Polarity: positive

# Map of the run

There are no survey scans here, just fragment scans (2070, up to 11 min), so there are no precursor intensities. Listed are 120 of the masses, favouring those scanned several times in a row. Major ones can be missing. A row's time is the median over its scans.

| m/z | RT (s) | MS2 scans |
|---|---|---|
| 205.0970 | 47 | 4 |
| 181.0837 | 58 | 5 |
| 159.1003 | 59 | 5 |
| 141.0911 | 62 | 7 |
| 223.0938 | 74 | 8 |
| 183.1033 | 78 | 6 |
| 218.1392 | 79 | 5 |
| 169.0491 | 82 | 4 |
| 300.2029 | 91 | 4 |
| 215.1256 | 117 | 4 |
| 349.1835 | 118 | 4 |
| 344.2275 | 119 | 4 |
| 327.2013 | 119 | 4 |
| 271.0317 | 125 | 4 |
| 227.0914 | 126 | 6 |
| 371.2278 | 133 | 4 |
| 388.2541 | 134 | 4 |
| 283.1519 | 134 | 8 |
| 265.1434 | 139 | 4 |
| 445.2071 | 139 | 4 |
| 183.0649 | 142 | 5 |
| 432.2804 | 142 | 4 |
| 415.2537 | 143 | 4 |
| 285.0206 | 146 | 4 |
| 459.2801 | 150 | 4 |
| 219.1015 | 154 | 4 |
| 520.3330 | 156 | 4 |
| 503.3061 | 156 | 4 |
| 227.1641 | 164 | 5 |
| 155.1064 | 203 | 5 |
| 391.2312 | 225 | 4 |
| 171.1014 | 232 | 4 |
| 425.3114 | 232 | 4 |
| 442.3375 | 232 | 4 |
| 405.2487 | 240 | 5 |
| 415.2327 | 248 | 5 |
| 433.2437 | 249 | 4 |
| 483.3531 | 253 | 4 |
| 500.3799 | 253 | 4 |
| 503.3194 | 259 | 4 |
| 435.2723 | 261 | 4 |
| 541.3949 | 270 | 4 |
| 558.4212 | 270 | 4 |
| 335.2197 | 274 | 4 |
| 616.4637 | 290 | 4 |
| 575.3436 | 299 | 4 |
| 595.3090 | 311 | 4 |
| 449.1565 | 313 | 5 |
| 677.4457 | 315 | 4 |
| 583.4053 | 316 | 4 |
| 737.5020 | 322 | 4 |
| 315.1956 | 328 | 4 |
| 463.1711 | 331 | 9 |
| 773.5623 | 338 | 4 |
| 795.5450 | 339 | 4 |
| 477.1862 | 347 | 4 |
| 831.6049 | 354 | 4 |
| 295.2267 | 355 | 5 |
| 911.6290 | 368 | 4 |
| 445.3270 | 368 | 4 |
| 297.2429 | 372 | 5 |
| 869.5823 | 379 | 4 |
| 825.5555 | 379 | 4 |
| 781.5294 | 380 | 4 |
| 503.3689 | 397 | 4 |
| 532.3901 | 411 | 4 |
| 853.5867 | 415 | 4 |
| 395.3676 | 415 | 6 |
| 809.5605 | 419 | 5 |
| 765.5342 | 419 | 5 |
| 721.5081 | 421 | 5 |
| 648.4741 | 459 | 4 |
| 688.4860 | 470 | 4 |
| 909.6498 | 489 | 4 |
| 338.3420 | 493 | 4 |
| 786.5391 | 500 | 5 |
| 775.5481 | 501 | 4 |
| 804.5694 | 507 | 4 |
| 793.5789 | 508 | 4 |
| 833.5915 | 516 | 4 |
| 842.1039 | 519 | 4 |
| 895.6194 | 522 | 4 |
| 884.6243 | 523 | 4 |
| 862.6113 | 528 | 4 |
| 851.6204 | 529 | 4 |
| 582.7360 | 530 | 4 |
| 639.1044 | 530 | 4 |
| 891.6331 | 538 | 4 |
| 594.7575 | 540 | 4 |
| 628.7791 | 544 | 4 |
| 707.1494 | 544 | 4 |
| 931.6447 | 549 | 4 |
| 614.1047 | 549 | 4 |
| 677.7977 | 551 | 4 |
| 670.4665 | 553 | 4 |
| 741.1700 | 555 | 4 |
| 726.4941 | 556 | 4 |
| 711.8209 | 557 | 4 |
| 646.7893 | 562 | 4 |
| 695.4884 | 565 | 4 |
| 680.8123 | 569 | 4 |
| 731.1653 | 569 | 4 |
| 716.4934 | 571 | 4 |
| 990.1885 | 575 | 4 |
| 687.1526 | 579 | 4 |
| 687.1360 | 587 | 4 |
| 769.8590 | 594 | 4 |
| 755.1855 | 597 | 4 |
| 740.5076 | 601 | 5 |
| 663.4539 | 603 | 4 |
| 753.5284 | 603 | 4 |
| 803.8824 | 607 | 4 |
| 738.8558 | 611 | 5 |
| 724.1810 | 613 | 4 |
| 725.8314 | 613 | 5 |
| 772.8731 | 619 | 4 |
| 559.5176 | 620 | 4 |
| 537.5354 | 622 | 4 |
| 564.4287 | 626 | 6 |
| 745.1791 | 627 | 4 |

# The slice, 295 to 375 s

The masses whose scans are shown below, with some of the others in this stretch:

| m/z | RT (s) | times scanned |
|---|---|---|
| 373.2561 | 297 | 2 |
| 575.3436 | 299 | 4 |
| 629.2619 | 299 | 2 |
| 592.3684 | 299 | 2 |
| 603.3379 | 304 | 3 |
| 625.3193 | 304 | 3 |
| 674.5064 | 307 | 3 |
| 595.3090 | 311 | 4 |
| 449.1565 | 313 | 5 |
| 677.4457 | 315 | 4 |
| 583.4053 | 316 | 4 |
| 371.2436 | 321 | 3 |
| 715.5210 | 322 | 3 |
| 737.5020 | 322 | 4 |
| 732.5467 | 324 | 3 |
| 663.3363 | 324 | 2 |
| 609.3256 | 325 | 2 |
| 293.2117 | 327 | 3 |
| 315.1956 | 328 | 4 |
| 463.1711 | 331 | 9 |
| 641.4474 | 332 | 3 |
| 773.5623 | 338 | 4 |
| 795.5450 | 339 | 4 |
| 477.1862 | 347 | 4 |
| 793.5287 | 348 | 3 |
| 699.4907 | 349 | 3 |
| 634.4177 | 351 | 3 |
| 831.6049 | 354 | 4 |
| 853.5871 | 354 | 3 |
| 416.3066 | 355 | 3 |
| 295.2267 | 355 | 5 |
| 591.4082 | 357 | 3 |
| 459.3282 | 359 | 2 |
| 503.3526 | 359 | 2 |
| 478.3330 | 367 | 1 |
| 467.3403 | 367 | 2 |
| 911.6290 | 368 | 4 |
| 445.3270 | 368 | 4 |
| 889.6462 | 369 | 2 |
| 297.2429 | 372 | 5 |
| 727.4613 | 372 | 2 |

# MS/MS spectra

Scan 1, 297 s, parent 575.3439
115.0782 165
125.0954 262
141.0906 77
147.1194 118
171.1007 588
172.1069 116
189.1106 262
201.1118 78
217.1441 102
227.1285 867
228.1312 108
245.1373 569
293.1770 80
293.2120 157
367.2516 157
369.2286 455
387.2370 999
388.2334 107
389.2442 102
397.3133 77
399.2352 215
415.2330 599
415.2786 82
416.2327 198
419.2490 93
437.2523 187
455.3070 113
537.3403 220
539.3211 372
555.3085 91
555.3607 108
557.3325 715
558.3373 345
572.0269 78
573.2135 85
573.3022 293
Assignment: Likely formula C29H50O11 ([M+H]+, ion C29H51O11+). Confidence 0.91. Class: Glycerolipids.
Annotated peaks:
- 125.0954 = C8H13O+
- 141.0906 = C8H13O2+
- 171.1007 = C9H15O3+
- 201.1118 = C10H17O4+
- 245.1373 = C12H21O5+
- 387.2370 = C20H35O7+ (loss of C9H16O4)
- 399.2352 = C21H35O7+ (loss of C8H16O4)
- 415.2330 = C21H35O8+ (loss of C8H16O3)
- 539.3211 = C29H47O9+ (loss of 2 H2O)
- 557.3325 = C29H49O10+ (loss of H2O)

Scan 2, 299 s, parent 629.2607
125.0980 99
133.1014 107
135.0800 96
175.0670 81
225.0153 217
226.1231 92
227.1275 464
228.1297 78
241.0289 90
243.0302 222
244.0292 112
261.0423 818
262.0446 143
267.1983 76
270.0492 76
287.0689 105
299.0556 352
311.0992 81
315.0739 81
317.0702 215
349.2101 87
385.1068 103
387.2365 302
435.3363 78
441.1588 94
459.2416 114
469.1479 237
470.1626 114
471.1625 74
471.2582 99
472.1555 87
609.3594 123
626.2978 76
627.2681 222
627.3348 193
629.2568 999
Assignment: By mass alone: 135.0800 C9H11O+, 133.1014 C10H13+. No formula scored well. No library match.

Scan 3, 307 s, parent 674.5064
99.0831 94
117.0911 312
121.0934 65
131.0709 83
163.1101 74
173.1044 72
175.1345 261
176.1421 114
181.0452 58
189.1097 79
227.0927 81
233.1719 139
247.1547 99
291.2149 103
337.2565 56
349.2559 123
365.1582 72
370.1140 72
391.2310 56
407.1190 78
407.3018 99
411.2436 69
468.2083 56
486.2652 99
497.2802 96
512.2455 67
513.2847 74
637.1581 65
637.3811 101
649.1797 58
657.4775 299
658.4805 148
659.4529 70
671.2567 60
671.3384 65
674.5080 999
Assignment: Formula C37H69N3O6 ([M+Na]+), rings plus double bonds: 5. No structure assigned.
Annotated peaks:
- 117.0911 = C6H13O2+
- 131.0709 = C6H11O3+
- 163.1101 = C9H13N3+•
- 173.1044 = C9H14N2Na+
- 175.1345 = C12H17N+•
- 176.1421 = C12H18N+
- 181.0452 = C4H9N2O6+
- 227.0927 = C14H13NO2+•
- 291.2149 = C15H31O5+
- 391.2310 = C20H34NNaO5+•
- 407.3018 = C24H41NO4+•
- 411.2436 = C19H36N2NaO6+
- 657.4775 = C37H66N2NaO6+ (loss of NH3)
- 674.5080 = C37H69N3NaO6+ (precursor)

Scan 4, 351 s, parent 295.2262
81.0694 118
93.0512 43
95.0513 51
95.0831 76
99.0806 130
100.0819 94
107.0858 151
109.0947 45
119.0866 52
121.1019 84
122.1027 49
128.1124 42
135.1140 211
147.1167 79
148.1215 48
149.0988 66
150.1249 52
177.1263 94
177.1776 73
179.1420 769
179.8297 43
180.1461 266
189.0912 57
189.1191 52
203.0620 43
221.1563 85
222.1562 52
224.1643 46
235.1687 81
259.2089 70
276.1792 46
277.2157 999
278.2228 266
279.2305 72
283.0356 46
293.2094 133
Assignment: Likely formula C18H30O3 ([M+H]+, ion C18H31O3+). Confidence 0.90.
Annotated peaks:
- 81.0694 = C6H9+
- 99.0806 = C6H11O+ (loss of C12H20O2)
- 107.0858 = C8H11+ (loss of C10H20O3)
- 147.1167 = C11H15+ (loss of C7H16O3)
- 177.1263 = C12H17O+ (loss of C6H14O2)
- 179.1420 = C12H19O+ (loss of C6H12O2)
- 235.1687 = C15H23O2+ (loss of C3H8O)
- 277.2157 = C18H29O2+ (loss of H2O)
- 278.2228 = C18H30O2+•

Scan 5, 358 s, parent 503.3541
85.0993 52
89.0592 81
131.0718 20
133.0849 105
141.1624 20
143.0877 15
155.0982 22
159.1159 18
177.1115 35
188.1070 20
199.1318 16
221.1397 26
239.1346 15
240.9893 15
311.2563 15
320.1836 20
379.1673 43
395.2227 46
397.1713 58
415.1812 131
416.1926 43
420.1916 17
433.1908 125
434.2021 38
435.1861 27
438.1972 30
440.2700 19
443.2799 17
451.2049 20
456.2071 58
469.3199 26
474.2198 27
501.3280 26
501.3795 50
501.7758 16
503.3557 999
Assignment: By mass alone: 159.1159 C12H15+, 89.0592 C4H9O2+. No formula scored well. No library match.

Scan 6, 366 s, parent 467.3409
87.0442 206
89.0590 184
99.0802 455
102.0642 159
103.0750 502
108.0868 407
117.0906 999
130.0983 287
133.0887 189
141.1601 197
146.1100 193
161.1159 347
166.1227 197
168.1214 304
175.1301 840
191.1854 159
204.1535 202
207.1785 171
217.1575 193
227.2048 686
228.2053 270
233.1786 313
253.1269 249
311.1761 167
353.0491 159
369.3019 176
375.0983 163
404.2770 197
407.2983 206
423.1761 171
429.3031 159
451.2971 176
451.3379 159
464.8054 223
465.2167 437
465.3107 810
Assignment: By mass alone: 166.1227 C10H16NO+, 117.0906 C6H13O2+, 103.0750 C5H11O2+, 99.0802 C6H11O+, 89.0590 C4H9O2+, 87.0442 C4H7O2+. No formula scored well. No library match.

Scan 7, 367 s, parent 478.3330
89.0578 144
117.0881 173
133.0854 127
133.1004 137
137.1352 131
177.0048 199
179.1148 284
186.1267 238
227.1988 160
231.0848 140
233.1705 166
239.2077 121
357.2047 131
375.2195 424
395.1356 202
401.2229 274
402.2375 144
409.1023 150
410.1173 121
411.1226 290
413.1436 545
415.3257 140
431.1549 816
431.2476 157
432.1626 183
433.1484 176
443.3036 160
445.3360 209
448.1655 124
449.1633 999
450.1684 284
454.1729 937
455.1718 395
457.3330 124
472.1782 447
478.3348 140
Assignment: By mass alone: 133.1004 C10H13+, 133.0854 C6H13O3+. No formula scored well. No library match.

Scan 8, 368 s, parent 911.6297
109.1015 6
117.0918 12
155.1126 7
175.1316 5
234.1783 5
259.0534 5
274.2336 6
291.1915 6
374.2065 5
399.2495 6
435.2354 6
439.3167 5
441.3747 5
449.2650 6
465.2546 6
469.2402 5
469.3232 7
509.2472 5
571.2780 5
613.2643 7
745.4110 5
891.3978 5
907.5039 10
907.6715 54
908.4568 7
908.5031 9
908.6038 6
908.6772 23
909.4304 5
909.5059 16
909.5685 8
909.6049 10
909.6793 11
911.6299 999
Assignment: Composition C45H92NaO16+; not identified further. This ion alone may not settle the call.

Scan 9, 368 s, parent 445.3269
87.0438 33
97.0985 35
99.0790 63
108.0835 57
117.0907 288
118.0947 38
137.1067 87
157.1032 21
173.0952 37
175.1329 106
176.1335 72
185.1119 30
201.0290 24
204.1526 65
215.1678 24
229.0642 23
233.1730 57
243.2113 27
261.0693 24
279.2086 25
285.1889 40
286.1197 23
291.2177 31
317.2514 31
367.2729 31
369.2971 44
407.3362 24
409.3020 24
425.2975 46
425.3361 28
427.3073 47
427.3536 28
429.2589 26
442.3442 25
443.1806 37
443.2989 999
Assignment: By mass alone: 137.1067 C8H13N2+, 117.0907 C6H13O2+. No formula scored well. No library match.

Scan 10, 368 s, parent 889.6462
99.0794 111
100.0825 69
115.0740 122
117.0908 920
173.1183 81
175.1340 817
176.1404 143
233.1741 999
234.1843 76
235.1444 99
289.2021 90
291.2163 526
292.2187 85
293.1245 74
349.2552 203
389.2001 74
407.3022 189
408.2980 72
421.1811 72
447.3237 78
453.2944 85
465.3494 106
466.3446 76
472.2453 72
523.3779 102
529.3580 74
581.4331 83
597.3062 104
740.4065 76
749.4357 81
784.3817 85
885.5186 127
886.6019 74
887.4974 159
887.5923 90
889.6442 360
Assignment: [M+H]+ of C45H92O16; best candidate, uncertain: CC(O)COC(C)COC(C)COC(C)COC(C)COC(C)COC(C)COC(C)COC(C)COC(C)COC(C)COC(C)COC(C)COC(C)COC(C)CO. This scan alone may not settle the call. Confidence 0.65.
Annotated peaks:
- 99.0794 = C6H11O+
- 117.0908 = C6H13O2+
- 233.1741 = C12H25O4+
- 291.2163 = C15H31O5+
- 389.2001 = C15H33O11+
- 447.3237 = C31H43O2+
- 465.3494 = C35H45+
- 529.3580 = C25H53O11+
- 889.6442 = C45H93O16+ (precursor)
Ranked candidates for C45H92O16 [M+H]+:
- CC(O)COC(C)COC(C)COC(C)COC(C)COC(C)COC(C)COC(C)COC(C)COC(C)COC(C)COC(C)COC(C)COC(C)COC(C)CO (65%)
- none of these (35%)

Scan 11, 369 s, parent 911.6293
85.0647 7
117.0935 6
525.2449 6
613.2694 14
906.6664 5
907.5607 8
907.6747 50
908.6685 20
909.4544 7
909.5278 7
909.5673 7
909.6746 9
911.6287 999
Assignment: Appears at about the same time as scan 10, and together they fit one molecule, C45H92O16, as [M+H]+ there and [M+Na]+ here. The ion is then C45H92NaO16+.

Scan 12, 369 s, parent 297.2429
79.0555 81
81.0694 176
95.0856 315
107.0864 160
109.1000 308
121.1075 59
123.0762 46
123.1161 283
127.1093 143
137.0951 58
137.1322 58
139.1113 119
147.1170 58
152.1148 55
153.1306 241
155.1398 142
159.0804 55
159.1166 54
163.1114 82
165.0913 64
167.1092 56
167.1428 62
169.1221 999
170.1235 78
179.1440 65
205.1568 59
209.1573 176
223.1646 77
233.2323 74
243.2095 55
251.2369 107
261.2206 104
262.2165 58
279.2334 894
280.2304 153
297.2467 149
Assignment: Composition C18H33O3+; not identified further. This scan alone may not settle the call. Confidence 0.98.
Annotated peaks:
- 81.0694 = C6H9+
- 95.0856 = C7H11+
- 109.1000 = C8H13+ (loss of C10H20O3)
- 123.1161 = C9H15+ (loss of C9H18O3)
- 137.0951 = C9H13O+ (loss of C9H20O2)
- 137.1322 = C10H17+ (loss of C8H16O3)
- 139.1113 = C9H15O+ (loss of C9H18O2)
- 147.1170 = C11H15+
- 159.1166 = C12H15+
- 163.1114 = C11H15O+
- 167.1428 = C11H19O+ (loss of C7H14O2)
- 169.1221 = C10H17O2+ (loss of C8H16O)
- 243.2095 = C18H27+ (loss of 3 H2O)
- 251.2369 = C17H31O+ (loss of CH2O2)
- 261.2206 = C18H29O+ (loss of 2 H2O)

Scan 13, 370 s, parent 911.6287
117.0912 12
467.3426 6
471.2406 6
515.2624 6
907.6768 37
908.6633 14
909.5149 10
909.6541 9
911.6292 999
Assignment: Appears at about the same time as scan 10, and together they fit one molecule, C45H92O16, as [M+H]+ there and [M+Na]+ here. So this ion is probably C45H92NaO16+.

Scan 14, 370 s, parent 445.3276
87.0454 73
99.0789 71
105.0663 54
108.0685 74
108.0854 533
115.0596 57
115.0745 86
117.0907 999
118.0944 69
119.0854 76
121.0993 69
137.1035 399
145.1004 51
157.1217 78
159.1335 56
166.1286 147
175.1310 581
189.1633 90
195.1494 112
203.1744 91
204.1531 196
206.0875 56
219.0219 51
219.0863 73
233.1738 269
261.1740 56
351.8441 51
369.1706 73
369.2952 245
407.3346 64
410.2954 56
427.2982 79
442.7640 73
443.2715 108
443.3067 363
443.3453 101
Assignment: By mass alone: 157.1217 C9H17O2+, 145.1004 C11H13+, 119.0854 C9H11+, 117.0907 C6H13O2+. No formula scored well. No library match.

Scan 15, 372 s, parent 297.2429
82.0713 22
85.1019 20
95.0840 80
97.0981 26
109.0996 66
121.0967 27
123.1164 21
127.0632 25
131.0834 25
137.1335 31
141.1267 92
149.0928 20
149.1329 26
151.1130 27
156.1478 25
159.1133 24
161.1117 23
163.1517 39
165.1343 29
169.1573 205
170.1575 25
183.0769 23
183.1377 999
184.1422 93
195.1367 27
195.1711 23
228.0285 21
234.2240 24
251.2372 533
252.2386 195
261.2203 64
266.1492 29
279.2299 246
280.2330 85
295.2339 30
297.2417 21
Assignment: Composition C18H33O3+; not identified further. This scan alone may not settle the call. Confidence 0.98.
Annotated peaks:
- 141.1267 = C9H17O+ (loss of C9H16O2)
- 169.1573 = C11H21O+ (loss of C7H12O2)
- 183.1377 = C11H19O2+ (loss of C7H14O)
- 251.2372 = C17H31O+ (loss of CH2O2)
- 261.2203 = C18H29O+ (loss of 2 H2O)
- 279.2299 = C18H31O2+ (loss of H2O)
- 297.2417 = C18H33O3+ (precursor)

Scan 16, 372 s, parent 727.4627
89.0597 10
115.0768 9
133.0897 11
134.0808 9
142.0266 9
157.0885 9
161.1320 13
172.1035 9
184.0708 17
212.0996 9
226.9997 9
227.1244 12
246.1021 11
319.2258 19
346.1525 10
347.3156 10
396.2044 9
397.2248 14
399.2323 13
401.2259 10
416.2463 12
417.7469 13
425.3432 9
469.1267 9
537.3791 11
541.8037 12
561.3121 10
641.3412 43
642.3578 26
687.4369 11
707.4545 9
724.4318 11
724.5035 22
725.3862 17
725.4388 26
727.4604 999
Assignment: Mass differences fit HF to 707.4545. By mass alone: 161.1320 C12H17+, 134.0808 C5H12NO3+, 89.0597 C4H9O2+. No formula scored well. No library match.

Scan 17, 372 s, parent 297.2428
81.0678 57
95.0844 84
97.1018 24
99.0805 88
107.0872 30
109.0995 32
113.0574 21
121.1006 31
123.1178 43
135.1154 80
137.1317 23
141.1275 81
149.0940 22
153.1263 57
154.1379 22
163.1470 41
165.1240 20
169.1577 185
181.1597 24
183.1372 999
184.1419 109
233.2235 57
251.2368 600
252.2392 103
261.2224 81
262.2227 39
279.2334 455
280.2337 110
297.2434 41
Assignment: Likely formula C18H32O3 ([M+H]+, ion C18H33O3+). Confidence 0.84.
Annotated peaks:
- 95.0844 = C7H11+
- 99.0805 = C6H11O+ (loss of C12H22O2)
- 141.1275 = C9H17O+ (loss of C9H16O2)
- 153.1263 = C10H17O+ (loss of C8H16O2)
- 163.1470 = C12H19+ (loss of C6H14O3)
- 169.1577 = C11H21O+ (loss of C7H12O2)
- 183.1372 = C11H19O2+ (loss of C7H14O)
- 251.2368 = C17H31O+ (loss of CH2O2)
- 297.2434 = C18H33O3+ (precursor)

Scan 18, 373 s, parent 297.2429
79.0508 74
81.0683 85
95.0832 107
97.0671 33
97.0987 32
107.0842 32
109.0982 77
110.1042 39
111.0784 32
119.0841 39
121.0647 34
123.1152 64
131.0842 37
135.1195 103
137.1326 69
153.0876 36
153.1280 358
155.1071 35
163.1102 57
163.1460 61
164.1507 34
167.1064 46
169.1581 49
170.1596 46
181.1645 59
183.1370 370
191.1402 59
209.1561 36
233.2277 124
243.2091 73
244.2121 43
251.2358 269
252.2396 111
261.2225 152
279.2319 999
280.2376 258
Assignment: Likely formula C18H32O3 ([M+H]+, ion C18H33O3+). Confidence 0.83.
Annotated peaks:
- 137.1326 = C10H17+ (loss of C8H16O3)
- 153.1280 = C10H17O+ (loss of C8H16O2)
- 167.1064 = C10H15O2+ (loss of C8H18O)
- 169.1581 = C11H21O+ (loss of C7H12O2)
- 183.1370 = C11H19O2+ (loss of C7H14O)
- 243.2091 = C18H27+ (loss of 3 H2O)
- 251.2358 = C17H31O+ (loss of CH2O2)
- 279.2319 = C18H31O2+ (loss of H2O)

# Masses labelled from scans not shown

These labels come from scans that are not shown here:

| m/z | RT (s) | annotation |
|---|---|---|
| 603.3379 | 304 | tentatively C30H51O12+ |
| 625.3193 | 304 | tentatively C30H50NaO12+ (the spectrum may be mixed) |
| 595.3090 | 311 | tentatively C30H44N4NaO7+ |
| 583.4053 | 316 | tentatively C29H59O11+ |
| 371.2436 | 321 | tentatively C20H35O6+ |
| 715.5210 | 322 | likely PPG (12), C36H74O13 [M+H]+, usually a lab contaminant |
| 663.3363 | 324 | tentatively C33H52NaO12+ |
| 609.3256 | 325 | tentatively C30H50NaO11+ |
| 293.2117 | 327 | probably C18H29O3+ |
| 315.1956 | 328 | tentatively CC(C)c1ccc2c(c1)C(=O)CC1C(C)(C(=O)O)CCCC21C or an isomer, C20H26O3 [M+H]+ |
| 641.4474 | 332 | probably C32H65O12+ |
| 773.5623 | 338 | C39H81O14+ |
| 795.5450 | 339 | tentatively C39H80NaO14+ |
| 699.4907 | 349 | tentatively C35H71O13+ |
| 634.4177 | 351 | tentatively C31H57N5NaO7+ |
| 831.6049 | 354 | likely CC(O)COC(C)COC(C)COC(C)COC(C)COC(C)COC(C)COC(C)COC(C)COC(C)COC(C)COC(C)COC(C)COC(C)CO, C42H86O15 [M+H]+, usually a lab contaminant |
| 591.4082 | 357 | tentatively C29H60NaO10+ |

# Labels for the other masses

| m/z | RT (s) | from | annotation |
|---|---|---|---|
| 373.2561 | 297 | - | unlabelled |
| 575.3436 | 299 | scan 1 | probably C29H50O11 [M+H]+ |
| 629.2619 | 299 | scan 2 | unlabelled |
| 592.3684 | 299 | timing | probably [M+NH4]+ of the molecule that gives 575.3436 (C29H50O11) |
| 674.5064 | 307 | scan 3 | probably C37H69N3O6 [M+Na]+ |
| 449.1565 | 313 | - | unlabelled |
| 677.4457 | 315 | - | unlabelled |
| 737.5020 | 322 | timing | probably [M+Na]+ of the molecule that gives 715.5210 (likely PPG (12)), usually a lab contaminant |
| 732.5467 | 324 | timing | probably [M+NH4]+ of the molecule that gives 715.5210 (likely PPG (12)), usually a lab contaminant |
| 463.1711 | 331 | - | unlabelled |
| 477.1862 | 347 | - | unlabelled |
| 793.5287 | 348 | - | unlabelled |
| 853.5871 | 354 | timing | probably [M+Na]+ of the molecule that gives 831.6049 (C42H86O15), usually a lab contaminant |
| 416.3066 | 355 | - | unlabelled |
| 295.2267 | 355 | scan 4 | probably C18H30O3 [M+H]+ |
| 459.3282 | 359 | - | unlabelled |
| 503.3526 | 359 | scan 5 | unlabelled |
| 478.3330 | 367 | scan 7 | unlabelled |
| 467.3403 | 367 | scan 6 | unlabelled |
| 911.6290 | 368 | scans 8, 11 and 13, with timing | probably [M+Na]+ of the molecule that gives 889.6462 (C45H92O16), usually a lab contaminant |
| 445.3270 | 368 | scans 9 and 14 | unlabelled |
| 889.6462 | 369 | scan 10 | tentatively CC(O)COC(C)COC(C)COC(C)COC(C)COC(C)COC(C)COC(C)COC(C)COC(C)COC(C)COC(C)COC(C)COC(C)COC(C)CO, C45H92O16 [M+H]+, usually a lab contaminant |
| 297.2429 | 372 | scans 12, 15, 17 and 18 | probably C18H32O3 [M+H]+ |
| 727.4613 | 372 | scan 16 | unlabelled |

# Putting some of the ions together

- At 299 s, 2 masses probably come from one molecule, C29H50O11: 575.3436 [M+H]+ and 592.3684 [M+NH4]+.
- At 322 s, 3 masses probably come from one molecule, likely PPG (12) (C36H74O13), usually a lab contaminant: 715.5210 [M+H]+, 737.5020 [M+Na]+ and 732.5467 [M+NH4]+.
- At 354 s, 2 masses probably come from one molecule, likely CC(O)COC(C)COC(C)COC(C)COC(C)COC(C)COC(C)COC(C)COC(C)COC(C)COC(C)COC(C)COC(C)COC(C)CO (C42H86O15), usually a lab contaminant: 831.6049 [M+H]+ and 853.5871 [M+Na]+.
- At 369 s, 2 masses probably come from one molecule, tentatively CC(O)COC(C)COC(C)COC(C)COC(C)COC(C)COC(C)COC(C)COC(C)COC(C)COC(C)COC(C)COC(C)COC(C)COC(C)CO (C45H92O16), usually a lab contaminant: 889.6462 [M+H]+ and 911.6290 [M+Na]+.